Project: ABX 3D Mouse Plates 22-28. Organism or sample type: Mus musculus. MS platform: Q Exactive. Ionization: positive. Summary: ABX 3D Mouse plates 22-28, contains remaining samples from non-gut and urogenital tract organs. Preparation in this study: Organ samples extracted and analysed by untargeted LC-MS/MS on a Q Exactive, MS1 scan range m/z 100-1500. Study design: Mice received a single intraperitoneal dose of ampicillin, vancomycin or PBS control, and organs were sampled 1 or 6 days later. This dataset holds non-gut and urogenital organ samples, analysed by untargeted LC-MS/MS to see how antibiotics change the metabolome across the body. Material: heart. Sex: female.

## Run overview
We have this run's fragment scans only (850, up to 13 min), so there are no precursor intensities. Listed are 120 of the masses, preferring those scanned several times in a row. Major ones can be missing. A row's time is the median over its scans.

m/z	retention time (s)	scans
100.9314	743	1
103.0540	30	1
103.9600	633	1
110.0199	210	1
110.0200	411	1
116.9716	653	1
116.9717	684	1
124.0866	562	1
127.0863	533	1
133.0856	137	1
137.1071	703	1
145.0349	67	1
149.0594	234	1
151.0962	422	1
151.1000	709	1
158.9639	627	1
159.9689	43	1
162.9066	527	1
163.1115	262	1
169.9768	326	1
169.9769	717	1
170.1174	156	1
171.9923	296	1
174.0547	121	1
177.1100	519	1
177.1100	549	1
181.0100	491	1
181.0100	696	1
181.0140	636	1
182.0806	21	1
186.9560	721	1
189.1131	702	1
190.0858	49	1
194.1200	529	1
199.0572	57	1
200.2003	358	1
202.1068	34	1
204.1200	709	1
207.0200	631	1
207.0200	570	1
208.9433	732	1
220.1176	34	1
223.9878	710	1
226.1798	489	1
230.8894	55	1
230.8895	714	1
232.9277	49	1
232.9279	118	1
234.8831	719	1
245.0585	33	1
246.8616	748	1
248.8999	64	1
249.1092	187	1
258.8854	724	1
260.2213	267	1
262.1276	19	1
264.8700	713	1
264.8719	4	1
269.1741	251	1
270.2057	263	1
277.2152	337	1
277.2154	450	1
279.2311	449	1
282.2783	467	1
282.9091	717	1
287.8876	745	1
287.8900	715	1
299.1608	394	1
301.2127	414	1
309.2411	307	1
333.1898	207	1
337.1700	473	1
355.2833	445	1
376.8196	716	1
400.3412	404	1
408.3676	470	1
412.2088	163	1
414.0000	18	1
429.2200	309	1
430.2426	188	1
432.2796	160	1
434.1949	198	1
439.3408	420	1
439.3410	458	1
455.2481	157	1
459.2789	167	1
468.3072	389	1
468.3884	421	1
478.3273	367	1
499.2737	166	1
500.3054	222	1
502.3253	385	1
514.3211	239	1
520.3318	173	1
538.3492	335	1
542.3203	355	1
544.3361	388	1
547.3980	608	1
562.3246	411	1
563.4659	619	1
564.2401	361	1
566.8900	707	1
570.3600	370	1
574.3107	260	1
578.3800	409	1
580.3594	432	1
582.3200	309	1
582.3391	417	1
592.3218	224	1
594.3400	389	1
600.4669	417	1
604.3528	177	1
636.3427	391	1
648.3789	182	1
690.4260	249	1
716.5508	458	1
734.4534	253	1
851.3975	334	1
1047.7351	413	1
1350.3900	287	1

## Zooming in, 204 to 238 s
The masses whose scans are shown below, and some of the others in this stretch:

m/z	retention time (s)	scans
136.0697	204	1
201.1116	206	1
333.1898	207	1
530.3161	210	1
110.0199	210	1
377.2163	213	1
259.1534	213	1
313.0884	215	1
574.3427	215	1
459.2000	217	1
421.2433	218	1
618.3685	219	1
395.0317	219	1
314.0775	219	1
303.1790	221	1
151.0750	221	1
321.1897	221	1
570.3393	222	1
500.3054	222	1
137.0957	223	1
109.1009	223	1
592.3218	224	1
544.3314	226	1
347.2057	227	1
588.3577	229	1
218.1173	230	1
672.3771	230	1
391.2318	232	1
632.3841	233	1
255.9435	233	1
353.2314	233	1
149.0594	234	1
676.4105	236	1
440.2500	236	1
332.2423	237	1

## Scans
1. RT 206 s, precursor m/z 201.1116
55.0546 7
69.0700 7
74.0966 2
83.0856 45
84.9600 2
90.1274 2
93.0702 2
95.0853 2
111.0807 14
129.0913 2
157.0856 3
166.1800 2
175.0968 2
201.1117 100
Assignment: Fragment formulas: 111.0807 C7H11O+, 83.0856 C6H11+, 69.0700 C5H9+, 55.0546 C4H7+. Ion formula C10H17O4+; adduct and structure open. Confidence 1.00.

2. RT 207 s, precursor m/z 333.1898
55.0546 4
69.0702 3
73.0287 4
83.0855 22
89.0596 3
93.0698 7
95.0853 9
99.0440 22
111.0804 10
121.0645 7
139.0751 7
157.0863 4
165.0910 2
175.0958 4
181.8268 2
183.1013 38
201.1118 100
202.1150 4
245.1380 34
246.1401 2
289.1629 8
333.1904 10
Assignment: Fragments: 245.1380 C12H21O5+, 201.1118 C10H17O4+, 183.1013 C10H15O3+, 111.0804 C7H11O+, 99.0440 C5H7O2+, 83.0855 C6H11+. Ion C16H29O7+, likely [M+H]+ of C16H28O7; structure open. Confidence 0.80.
Chance of each structure for C16H28O7 [M+H]+: 0.19 O=C1CCCCCCC(=O)OCCOCCOCCOCCO1 (in silico) | 0.81 none of these

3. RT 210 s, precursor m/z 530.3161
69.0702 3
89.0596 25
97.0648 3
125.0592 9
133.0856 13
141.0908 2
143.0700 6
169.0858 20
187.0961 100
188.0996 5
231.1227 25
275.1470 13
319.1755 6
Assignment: Peaks explained: 231.1227 C11H19O5+, 187.0961 C9H15O4+, 169.0858 C9H13O3+, 89.0596 C4H9O2+. Ion C23H48NO12+, likely [M+NH4]+ of C23H44O12; structure open. Confidence 0.98.
Chance of each structure for C23H44O12 [M+NH4]+: 0.16 O=C(O)CCCCCC(=O)OCCOCCOCCOCCOCCOCCOCCOCCO (in silico) | 0.84 none of these

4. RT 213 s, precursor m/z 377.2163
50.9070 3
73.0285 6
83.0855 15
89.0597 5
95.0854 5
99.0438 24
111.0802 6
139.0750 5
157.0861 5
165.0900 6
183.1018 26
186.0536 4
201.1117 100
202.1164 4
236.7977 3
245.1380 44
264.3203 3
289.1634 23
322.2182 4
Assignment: Fragments: 245.1380 C12H21O5+, 201.1117 C10H17O4+, 183.1018 C10H15O3+. Ion C18H33O8+, likely [M+H]+ of C18H32O8; structure open. Confidence 0.79.

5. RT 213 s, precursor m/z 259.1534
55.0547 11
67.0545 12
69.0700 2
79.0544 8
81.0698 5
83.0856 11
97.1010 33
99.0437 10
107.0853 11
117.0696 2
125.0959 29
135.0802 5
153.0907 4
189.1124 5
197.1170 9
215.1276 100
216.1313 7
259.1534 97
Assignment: Precursor loses C6H10O5 to 97.1010. Assigned ions: 215.1276 C11H19O4+, 125.0959 C8H13O+, 97.1010 C7H13+, 67.0545 C5H7+. Tentatively 1,4,7-trioxacyclohexadecane-8,16-dione, O=C1CCCCCCCC(=O)OCCOCCO1 (C13H22O5, [M+H]+). Confidence 0.54.
Chance of each structure: 0.54 1,4,7-trioxacyclohexadecane-8,16-dione, O=C1CCCCCCCC(=O)OCCOCCO1 as [M+H]+ | 0.05 9-[2-(2-hydroxyethoxy)ethoxy]-9-oxononanoic acid, O=C(O)CCCCCCCC(=O)OCCOCCO as [M+H-H2O]+ | 0.04 bis(2-hydroxyethyl) nonanedioate, O=C(CCCCCCCC(=O)OCCO)OCCO as [M+H-H2O]+ | 0.37 none of these

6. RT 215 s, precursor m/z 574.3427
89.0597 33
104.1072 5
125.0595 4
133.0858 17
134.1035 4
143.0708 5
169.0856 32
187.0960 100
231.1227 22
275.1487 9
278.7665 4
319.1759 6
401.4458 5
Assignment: Fragment formulas: 187.0960 C9H15O4+, 169.0856 C9H13O3+, 89.0597 C4H9O2+. Ion C25H52NO13+, likely [M+NH4]+ of C25H48O13; structure open. Confidence 0.95.
Chance of each structure for C25H48O13 [M+NH4]+: 0.19 O=C(O)CCCCCC(=O)OCCOCCOCCOCCOCCOCCOCCOCCOCCO (in silico) | 0.81 none of these

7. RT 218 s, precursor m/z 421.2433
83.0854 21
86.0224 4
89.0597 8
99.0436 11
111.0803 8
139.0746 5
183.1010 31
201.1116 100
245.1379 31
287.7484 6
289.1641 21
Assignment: Fragment formulas: 289.1641 C14H25O6+, 245.1379 C12H21O5+, 201.1116 C10H17O4+, 183.1010 C10H15O3+, 99.0436 C5H7O2+, 83.0854 C6H11+. Ion C20H37O9+, likely [M+H]+ of C20H36O9; structure open. Confidence 0.79.
Chance of each structure for C20H36O9 [M+H]+: 0.13 O=C1CCCCCCC(=O)OCCOCCOCCOCCOCCOCCO1 (in silico) | 0.87 none of these

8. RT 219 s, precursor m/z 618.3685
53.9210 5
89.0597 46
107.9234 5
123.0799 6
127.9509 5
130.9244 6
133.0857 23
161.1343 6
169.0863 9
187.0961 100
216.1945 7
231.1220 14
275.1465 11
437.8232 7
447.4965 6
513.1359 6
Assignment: Peaks explained: 187.0961 C9H15O4+, 133.0857 C6H13O3+, 89.0597 C4H9O2+. Ion C27H56NO14+, likely [M+NH4]+ of C27H52O14; structure open. Confidence 0.92.
Chance of each structure for C27H52O14 [M+NH4]+: 0.16 O=C(O)CCCCCC(=O)OCCOCCOCCOCCOCCOCCOCCOCCOCCOCCO (in silico) | 0.84 none of these

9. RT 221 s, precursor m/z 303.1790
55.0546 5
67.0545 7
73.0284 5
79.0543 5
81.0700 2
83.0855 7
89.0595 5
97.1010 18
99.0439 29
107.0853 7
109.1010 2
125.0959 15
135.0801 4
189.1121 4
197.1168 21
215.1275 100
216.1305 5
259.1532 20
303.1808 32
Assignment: Fragment formulas: 215.1275 C11H19O4+, 197.1168 C11H17O3+, 99.0439 C5H7O2+. Ion C15H27O6+, likely [M+H]+ of C15H26O6; structure open. Confidence 0.90.
Chance of each structure for C15H26O6 [M+H]+: 0.17 O=C1CCCCCCCC(=O)OCCOCCOCCO1 (in silico) | 0.83 none of these

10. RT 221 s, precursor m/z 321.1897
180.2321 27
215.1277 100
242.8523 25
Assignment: Ion formula probably C15H29O7+. Confidence 0.72.

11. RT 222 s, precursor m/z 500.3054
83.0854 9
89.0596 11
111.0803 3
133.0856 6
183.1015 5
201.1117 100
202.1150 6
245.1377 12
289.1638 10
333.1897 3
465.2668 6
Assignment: Assigned product ions: 245.1377 C12H21O5+, 201.1117 C10H17O4+, 89.0596 C4H9O2+. Ion C22H46NO11+, likely [M+NH4]+ of C22H42O11; structure open. Confidence 0.96.

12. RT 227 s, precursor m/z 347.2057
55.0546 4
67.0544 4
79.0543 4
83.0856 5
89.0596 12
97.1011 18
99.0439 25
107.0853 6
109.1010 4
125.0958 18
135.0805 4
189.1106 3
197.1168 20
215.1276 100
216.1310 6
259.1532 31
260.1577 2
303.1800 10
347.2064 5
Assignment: Ion C17H31O7+, likely [M+H]+ of C17H30O7; structure open. Confidence 0.87.
Chance of each structure: 0.48 1,4,7,10,13-pentaoxacyclodocosane-14,22-dione, O=C1CCCCCCCC(=O)OCCOCCOCCOCCO1 as [M+H]+ | 0.10 bis[2-(2-hydroxyethoxy)ethyl] nonanedioate, O=C(CCCCCCCC(=O)OCCOCCO)OCCOCCO as [M+H-H2O]+ | 0.42 none of these

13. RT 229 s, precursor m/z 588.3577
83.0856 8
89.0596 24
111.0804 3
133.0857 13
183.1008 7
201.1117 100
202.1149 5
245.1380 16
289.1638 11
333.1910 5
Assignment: Fragment formulas: 245.1380 C12H21O5+, 201.1117 C10H17O4+, 133.0857 C6H13O3+, 89.0596 C4H9O2+. Ion C26H54NO13+, likely [M+NH4]+ of C26H50O13; structure open. Confidence 0.99.
Chance of each structure for C26H50O13 [M+NH4]+: 0.19 O=C(CCCCCCC(=O)OCCOCCOCCOCCOCCO)OCCOCCOCCOCCO (in silico) | 0.81 none of these

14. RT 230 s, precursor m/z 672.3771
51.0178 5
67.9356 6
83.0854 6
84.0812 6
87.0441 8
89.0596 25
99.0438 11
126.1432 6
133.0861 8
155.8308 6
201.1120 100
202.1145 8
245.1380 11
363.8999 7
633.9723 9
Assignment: Tentative formulas, best first: C30H58NO15+, score 0.68. Under C30H58NO15+: fragment formulas: 245.1380 C12H21O5+, 201.1120 C10H17O4+, 89.0596 C4H9O2+. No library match.

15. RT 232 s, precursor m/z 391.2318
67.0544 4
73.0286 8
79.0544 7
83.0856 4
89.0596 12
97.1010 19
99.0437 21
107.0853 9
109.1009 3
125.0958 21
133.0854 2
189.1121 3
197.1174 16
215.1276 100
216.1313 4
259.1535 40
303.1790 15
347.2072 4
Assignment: Assigned ions: 259.1535 C13H23O5+, 215.1276 C11H19O4+, 197.1174 C11H17O3+, 125.0958 C8H13O+, 99.0437 C5H7O2+, 97.1010 C7H13+. Ion C19H35O8+, likely [M+H]+ of C19H34O8; structure open. Confidence 0.80.
Chance of each structure for C19H34O8 [M+H]+: 0.19 O=C1CCCCCCCC(=O)OCCOCCOCCOCCOCCO1 (in silico) | 0.81 none of these

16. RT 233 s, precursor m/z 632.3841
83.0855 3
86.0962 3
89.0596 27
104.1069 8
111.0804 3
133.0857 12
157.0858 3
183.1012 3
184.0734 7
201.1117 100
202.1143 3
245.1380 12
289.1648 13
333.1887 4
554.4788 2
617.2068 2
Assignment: Assigned product ions: 289.1648 C14H25O6+, 245.1380 C12H21O5+, 201.1117 C10H17O4+, 89.0596 C4H9O2+. Ion C28H58NO14+, likely [M+NH4]+ of C28H54O14; structure open. Confidence 0.97.
Chance of each structure for C28H54O14 [M+NH4]+: 0.13 O=C(CCCCCCC(=O)OCCOCCOCCOCCOCCO)OCCOCCOCCOCCOCCO (in silico) | 0.06 O=C(O)CCCCCCC(=O)OCCOCCOCCOCCOCCOCCOCCOCCOCCOCCO (in silico) | 0.81 none of these

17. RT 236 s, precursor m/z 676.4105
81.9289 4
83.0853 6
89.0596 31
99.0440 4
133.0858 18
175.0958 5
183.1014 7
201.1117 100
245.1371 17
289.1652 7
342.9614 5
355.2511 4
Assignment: Fragments: 289.1652 C14H25O6+, 245.1371 C12H21O5+, 201.1117 C10H17O4+, 183.1014 C10H15O3+, 133.0858 C6H13O3+, 89.0596 C4H9O2+. Ion C30H62NO15+, likely [M+NH4]+ of C30H58O15; structure open. Confidence 0.91.
Chance of each structure for C30H58O15 [M+NH4]+: 0.07 O=C(O)CCCCCCC(=O)OCCOCCOCCOCCOCCOCCOCCOCCOCCOCCOCCO (in silico) | 0.04 O=C(CCCCCCC(=O)OCCOCCOCCOCCOCCOCCO)OCCOCCOCCOCCOCCO (in silico) | 0.89 none of these

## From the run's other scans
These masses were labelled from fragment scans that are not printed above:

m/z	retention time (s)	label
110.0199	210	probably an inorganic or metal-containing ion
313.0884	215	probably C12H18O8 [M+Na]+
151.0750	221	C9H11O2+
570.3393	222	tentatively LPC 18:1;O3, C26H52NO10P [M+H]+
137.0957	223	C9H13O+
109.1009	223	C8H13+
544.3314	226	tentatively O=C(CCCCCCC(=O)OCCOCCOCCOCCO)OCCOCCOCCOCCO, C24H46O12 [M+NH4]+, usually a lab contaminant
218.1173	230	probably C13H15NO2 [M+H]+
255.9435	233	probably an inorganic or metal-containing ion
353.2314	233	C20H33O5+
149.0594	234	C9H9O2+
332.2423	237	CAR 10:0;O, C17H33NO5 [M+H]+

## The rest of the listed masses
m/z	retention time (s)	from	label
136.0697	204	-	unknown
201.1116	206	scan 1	C10H17O4+, in a PEG-type series, so probably a contaminant
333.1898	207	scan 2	probably C16H28O7 [M+H]+, in a PEG-type series, so probably a contaminant
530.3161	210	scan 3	probably C23H44O12 [M+NH4]+
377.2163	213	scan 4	probably C18H32O8 [M+H]+, in a PEG-type series, so probably a contaminant
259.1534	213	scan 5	tentatively 1,4,7-trioxacyclohexadecane-8,16-dione, C13H22O5 [M+H]+, usually a lab contaminant
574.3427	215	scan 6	probably C25H48O13 [M+NH4]+
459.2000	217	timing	probably [M+K]+ of the molecule that gives 421.2433 (C20H36O9), in a PEG-type series, so probably a contaminant
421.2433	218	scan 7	probably C20H36O9 [M+H]+, in a PEG-type series, so probably a contaminant
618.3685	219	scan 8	probably C27H52O14 [M+NH4]+
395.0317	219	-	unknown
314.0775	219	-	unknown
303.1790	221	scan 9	probably C15H26O6 [M+H]+
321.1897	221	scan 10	tentatively C15H29O7+
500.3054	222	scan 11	probably C22H42O11 [M+NH4]+, in a PEG-type series, so probably a contaminant
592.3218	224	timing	probably [M+Na]+ of the molecule that gives 570.3393 (tentatively LPC 18:1;O3)
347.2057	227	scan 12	probably C17H30O7 [M+H]+
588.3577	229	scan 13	probably C26H50O13 [M+NH4]+, in a PEG-type series, so probably a contaminant
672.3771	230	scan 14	unknown
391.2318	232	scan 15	probably C19H34O8 [M+H]+
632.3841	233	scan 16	probably C28H54O14 [M+NH4]+, in a PEG-type series, so probably a contaminant
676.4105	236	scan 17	probably C30H58O15 [M+NH4]+, in a PEG-type series, so probably a contaminant
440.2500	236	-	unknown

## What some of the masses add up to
- At 218 s, 2 masses probably come from one molecule, C20H36O9, in a PEG-type series, so probably a contaminant: 421.2433 [M+H]+ and 459.2000 [M+K]+.
- At 222 s, 2 masses probably come from one molecule, tentatively LPC 18:1;O3 (C26H52NO10P): 570.3393 [M+H]+ and 592.3218 [M+Na]+.